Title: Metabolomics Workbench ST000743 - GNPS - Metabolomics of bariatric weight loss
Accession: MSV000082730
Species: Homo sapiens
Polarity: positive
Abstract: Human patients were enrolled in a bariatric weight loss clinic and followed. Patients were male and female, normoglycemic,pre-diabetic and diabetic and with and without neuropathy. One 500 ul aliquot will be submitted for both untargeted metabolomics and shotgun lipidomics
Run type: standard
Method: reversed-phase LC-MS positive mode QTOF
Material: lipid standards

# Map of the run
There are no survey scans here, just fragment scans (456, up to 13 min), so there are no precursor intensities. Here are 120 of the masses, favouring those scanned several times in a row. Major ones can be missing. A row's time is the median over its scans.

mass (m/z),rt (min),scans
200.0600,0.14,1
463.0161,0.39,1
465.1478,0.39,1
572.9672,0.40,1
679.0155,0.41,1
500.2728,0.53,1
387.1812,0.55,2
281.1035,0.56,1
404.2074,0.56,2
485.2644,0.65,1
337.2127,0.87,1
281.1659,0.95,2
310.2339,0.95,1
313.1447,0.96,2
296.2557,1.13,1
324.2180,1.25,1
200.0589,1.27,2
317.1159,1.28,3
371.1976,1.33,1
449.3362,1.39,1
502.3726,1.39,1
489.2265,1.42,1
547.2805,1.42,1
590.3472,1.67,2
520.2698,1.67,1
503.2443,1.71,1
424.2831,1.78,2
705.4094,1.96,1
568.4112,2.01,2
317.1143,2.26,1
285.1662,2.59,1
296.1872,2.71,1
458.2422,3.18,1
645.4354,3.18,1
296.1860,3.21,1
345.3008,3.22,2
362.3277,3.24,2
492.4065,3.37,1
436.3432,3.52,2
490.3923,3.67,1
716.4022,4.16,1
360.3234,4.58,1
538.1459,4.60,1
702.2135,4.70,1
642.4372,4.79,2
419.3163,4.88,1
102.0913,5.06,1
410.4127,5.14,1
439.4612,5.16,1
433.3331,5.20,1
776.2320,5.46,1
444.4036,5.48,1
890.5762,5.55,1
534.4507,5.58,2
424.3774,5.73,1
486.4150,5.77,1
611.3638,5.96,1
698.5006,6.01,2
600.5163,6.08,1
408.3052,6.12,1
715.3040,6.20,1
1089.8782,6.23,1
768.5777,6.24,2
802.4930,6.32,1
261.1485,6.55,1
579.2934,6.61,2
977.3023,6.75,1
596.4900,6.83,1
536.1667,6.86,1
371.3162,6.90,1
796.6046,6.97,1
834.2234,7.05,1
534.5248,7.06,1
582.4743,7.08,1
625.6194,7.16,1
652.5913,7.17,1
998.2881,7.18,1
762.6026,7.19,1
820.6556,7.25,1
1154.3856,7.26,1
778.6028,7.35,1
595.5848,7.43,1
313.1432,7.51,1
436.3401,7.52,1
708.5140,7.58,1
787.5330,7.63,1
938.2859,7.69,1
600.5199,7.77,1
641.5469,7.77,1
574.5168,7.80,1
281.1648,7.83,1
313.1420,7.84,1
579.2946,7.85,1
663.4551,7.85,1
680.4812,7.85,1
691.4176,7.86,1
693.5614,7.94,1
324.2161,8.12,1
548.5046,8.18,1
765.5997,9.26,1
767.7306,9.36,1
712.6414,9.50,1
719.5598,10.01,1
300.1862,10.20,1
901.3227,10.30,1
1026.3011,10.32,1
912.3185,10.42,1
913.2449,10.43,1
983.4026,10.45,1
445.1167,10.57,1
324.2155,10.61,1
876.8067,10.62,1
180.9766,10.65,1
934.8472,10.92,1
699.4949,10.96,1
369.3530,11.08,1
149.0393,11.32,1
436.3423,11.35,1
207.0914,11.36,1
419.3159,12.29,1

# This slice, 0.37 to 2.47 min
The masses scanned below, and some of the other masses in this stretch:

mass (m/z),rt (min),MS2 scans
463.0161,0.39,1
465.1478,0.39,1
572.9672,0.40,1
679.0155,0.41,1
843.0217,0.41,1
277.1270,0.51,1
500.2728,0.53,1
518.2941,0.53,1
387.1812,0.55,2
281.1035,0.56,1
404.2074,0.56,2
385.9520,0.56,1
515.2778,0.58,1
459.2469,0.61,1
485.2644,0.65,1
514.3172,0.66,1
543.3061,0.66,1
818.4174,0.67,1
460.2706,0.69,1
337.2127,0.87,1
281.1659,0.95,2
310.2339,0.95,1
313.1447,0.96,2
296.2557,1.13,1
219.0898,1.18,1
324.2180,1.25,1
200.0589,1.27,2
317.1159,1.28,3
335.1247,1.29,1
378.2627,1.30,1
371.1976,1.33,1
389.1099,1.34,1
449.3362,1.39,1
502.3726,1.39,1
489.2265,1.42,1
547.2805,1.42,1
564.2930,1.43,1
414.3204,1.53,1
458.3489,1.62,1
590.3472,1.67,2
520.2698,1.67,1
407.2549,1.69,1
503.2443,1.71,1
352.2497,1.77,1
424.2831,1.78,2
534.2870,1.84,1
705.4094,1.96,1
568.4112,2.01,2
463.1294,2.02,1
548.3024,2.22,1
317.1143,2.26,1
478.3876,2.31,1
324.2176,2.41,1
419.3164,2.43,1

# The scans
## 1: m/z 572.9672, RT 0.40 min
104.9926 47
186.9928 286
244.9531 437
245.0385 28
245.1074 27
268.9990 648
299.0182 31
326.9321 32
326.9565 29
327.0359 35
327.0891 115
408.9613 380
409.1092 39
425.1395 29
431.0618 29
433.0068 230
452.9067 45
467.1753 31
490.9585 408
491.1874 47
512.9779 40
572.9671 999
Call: Likely salt cluster ion: C12H18O12ClNa8+. Confidence 0.82.

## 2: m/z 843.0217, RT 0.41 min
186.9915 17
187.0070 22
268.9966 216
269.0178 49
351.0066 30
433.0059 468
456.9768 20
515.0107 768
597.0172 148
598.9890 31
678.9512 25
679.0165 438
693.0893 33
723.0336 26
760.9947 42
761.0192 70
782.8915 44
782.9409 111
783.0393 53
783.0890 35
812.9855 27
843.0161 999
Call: Likely salt cluster ion: C20H30O20Na11+. Confidence 0.88.

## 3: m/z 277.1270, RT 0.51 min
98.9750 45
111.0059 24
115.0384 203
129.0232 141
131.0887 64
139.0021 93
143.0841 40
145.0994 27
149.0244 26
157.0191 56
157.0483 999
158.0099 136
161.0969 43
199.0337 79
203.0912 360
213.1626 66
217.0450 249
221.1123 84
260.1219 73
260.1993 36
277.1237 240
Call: Likely Triethyl citrate, CCOC(=O)CC(O)(CC(=O)OCC)C(=O)OCC (C12H20O7, [M+H]+). Confidence 0.71. Class: Carboxylic acids and derivatives.
Possible structures for C12H20O7 [M+H]+ (probability): 71% Triethyl citrate, CCOC(=O)CC(O)(CC(=O)OCC)C(=O)OCC; 5% CCOC(=O)C1OC(C)(OCC)OC1C(=O)OCC; 4% diethyl 3-hydroxy-3-(2-methoxyacetyl)pentanedioate, CCOC(=O)CC(O)(CC(=O)OCC)C(=O)COC; 20% not listed

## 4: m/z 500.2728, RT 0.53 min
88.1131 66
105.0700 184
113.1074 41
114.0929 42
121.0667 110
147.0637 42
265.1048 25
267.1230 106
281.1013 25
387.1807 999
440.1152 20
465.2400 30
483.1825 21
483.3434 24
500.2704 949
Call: Low-mass fragments fit 105.0700 C8H9+, 88.1131 C5H14N+.

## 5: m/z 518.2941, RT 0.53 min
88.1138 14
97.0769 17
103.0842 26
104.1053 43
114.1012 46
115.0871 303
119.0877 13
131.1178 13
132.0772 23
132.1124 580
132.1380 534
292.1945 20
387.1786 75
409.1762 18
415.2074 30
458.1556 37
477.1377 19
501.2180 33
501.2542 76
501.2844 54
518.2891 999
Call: Low-mass fragments fit 132.1380 C7H18NO+, 132.1124 C5H14N3O+, 115.0871 C5H11N2O+.

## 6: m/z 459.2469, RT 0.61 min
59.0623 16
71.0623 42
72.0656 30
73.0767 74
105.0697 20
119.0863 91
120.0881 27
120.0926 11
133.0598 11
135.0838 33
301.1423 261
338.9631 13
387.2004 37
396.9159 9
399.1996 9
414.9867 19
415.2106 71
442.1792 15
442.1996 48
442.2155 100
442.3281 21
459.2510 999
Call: Low-mass fragments fit 119.0863 C9H11+, 105.0697 C8H9+, 73.0767 C3H9N2+.

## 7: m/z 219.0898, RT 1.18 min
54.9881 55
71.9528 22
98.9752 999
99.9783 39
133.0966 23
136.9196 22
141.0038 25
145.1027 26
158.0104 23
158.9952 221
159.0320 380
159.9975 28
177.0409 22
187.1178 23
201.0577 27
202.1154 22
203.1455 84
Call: Likely metal adduct ion. Confidence 0.71.

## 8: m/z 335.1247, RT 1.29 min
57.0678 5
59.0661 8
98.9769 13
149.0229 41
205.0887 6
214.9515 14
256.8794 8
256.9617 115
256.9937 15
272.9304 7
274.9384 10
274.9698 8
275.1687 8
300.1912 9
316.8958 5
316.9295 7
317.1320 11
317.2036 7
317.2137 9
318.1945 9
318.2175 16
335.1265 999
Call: Tentative composition C19H20NaO4+. This ion alone may not settle the call.

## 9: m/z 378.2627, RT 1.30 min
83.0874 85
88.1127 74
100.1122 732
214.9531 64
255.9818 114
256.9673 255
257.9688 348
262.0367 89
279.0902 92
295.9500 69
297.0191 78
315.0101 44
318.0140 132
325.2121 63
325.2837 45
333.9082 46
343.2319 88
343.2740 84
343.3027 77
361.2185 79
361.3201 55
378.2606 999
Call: Low-mass fragments fit 100.1122 C6H14N+, 88.1127 C5H14N+.

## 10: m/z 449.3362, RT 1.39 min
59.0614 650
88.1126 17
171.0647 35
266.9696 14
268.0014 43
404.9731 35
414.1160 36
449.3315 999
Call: Ranked ion formulas (unconfirmed): C26H45N2O4+ 0.18. Low-mass fragments fit 59.0614 C2H7N2+.

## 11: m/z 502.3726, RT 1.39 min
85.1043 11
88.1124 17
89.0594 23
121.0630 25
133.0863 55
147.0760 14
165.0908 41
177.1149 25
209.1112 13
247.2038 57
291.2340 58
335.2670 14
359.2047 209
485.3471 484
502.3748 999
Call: Ion C27H52NO7+, likely [M+NH4]+ of C27H48O7; structure open. Confidence 0.90. Class: Benzene and substituted derivatives.
Possible structures for C27H48O7 [M+NH4]+ (probability): 13% CCCCCCC(C)(C)c1ccc(OCCOCCOCCOCCOCCOCCO)cc1; 12% CCCCCCCCCc1ccc(OCCOCCOCCOCCOCCOCCO)cc1; 75% not listed

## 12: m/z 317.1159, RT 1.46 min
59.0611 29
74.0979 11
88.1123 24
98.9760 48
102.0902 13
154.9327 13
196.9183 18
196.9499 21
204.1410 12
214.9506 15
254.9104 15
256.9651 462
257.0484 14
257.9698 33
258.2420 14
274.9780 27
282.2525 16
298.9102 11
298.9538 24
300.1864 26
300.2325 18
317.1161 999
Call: Low-mass fragments fit 88.1123 C5H14N+, 59.0611 C2H7N2+.

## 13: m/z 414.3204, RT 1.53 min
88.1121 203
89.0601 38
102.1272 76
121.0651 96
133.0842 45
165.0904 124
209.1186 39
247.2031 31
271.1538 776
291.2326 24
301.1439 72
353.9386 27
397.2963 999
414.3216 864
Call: Composition C23H44NO5+; not identified further. Confidence 0.99.

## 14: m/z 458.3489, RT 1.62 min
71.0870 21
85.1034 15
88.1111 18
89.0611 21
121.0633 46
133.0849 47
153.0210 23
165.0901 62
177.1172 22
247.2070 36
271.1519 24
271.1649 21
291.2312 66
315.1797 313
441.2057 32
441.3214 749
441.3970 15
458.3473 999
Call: Ion C25H48NO6+, likely [M+NH4]+ of C25H44O6; structure open. Confidence 0.98. Class: Benzene and substituted derivatives.
Possible structures for C25H44O6 [M+NH4]+ (probability): 50% CCCCCCC(C)(C)c1ccc(OCCOCCOCCOCCOCCO)cc1; 6% CCCCCCCCCc1ccc(OCCOCCOCCOCCOCCO)cc1; 4% CCC(C)CCC(CC)c1ccc(OCCOCCOCCOCCOCCO)cc1; 4% CCCCCC(C)(CC)c1ccc(OCCOCCOCCOCCOCCO)cc1; 36% not listed

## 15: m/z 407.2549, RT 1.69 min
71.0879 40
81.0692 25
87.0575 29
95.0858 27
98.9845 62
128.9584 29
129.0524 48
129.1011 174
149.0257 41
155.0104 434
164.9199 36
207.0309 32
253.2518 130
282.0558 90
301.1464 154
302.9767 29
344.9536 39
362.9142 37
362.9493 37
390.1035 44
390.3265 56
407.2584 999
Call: Low-mass fragments fit 95.0858 C7H11+, 81.0692 C6H9+.

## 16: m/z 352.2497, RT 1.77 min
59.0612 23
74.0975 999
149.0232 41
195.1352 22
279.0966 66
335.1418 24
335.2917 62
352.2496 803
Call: Tentative composition C20H34NO4+. This spectrum alone may not be enough to confirm it. Confidence 0.61.

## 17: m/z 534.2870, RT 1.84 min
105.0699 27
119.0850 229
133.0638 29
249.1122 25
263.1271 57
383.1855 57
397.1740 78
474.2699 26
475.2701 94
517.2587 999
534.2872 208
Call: Losses from the precursor: NH3 to 517.2587. Low-mass fragments fit 119.0850 C9H11+.

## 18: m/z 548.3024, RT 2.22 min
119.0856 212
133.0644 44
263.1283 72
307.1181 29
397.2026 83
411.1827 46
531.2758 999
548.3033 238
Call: Ion C33H42NO6+, likely [M+NH4]+ of C33H38O6; structure open. Confidence 0.90.

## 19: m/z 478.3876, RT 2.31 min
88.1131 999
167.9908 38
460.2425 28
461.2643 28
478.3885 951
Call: Ranked ion formulas (unconfirmed): C29H52NO4+ 0.16. Low-mass fragments fit 88.1131 C5H14N+.

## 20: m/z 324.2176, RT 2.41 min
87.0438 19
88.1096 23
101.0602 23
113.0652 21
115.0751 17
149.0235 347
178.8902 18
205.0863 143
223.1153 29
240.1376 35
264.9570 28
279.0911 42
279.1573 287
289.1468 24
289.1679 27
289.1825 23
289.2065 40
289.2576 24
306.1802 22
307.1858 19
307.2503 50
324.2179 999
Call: Composition C18H30NO4+; not identified further. Confidence 0.91.

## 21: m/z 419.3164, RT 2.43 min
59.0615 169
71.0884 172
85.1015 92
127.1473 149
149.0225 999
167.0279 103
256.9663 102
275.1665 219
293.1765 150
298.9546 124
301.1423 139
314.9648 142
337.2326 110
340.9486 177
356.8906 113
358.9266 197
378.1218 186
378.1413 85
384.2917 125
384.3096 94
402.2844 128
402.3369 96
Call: Composition C26H43O4+; not identified further.

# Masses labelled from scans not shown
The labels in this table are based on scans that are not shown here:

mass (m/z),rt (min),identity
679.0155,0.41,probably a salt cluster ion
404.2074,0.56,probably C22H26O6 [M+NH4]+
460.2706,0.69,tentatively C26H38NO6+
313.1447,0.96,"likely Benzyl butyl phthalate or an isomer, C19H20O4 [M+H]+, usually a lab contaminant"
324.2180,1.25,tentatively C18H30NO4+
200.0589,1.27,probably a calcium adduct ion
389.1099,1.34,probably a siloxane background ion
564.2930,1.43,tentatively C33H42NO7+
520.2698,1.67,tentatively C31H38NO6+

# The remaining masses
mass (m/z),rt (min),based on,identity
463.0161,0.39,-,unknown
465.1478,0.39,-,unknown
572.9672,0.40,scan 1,probably a salt cluster ion
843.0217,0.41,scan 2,probably a salt cluster ion
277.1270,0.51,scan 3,"likely Triethyl citrate, C12H20O7 [M+H]+, usually a lab contaminant"
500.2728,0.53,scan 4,unknown
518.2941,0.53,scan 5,unknown
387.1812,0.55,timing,probably [M+H]+ of the molecule that gives 404.2074 (C22H26O6)
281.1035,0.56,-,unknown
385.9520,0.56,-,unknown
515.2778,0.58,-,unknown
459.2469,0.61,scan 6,unknown
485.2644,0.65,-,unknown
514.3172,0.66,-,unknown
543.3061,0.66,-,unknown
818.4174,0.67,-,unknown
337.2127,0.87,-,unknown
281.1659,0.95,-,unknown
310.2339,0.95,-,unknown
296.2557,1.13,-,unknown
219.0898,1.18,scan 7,probably a metal adduct ion
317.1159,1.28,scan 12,unknown
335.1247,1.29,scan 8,tentatively C19H20NaO4+
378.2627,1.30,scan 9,unknown
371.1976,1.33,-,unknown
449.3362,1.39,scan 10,unknown
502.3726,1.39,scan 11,probably C27H48O7 [M+NH4]+
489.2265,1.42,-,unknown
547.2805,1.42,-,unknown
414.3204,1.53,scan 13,C23H44NO5+
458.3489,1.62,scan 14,probably C25H44O6 [M+NH4]+
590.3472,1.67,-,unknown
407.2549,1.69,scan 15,unknown
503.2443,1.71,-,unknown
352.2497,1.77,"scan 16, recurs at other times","tentatively C20H34NO4+ (perhaps background, or a peak's tail)"
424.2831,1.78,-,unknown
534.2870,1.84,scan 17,unknown
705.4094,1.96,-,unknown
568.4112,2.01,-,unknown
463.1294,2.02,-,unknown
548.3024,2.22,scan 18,probably C33H38O6 [M+NH4]+
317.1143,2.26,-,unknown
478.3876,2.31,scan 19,unknown
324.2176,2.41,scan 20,C18H30NO4+
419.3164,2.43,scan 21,probably C26H43O4+

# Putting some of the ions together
- At 0.56 min, 2 masses probably come from one molecule, C22H26O6: 404.2074 [M+NH4]+ and 387.1812 [M+H]+.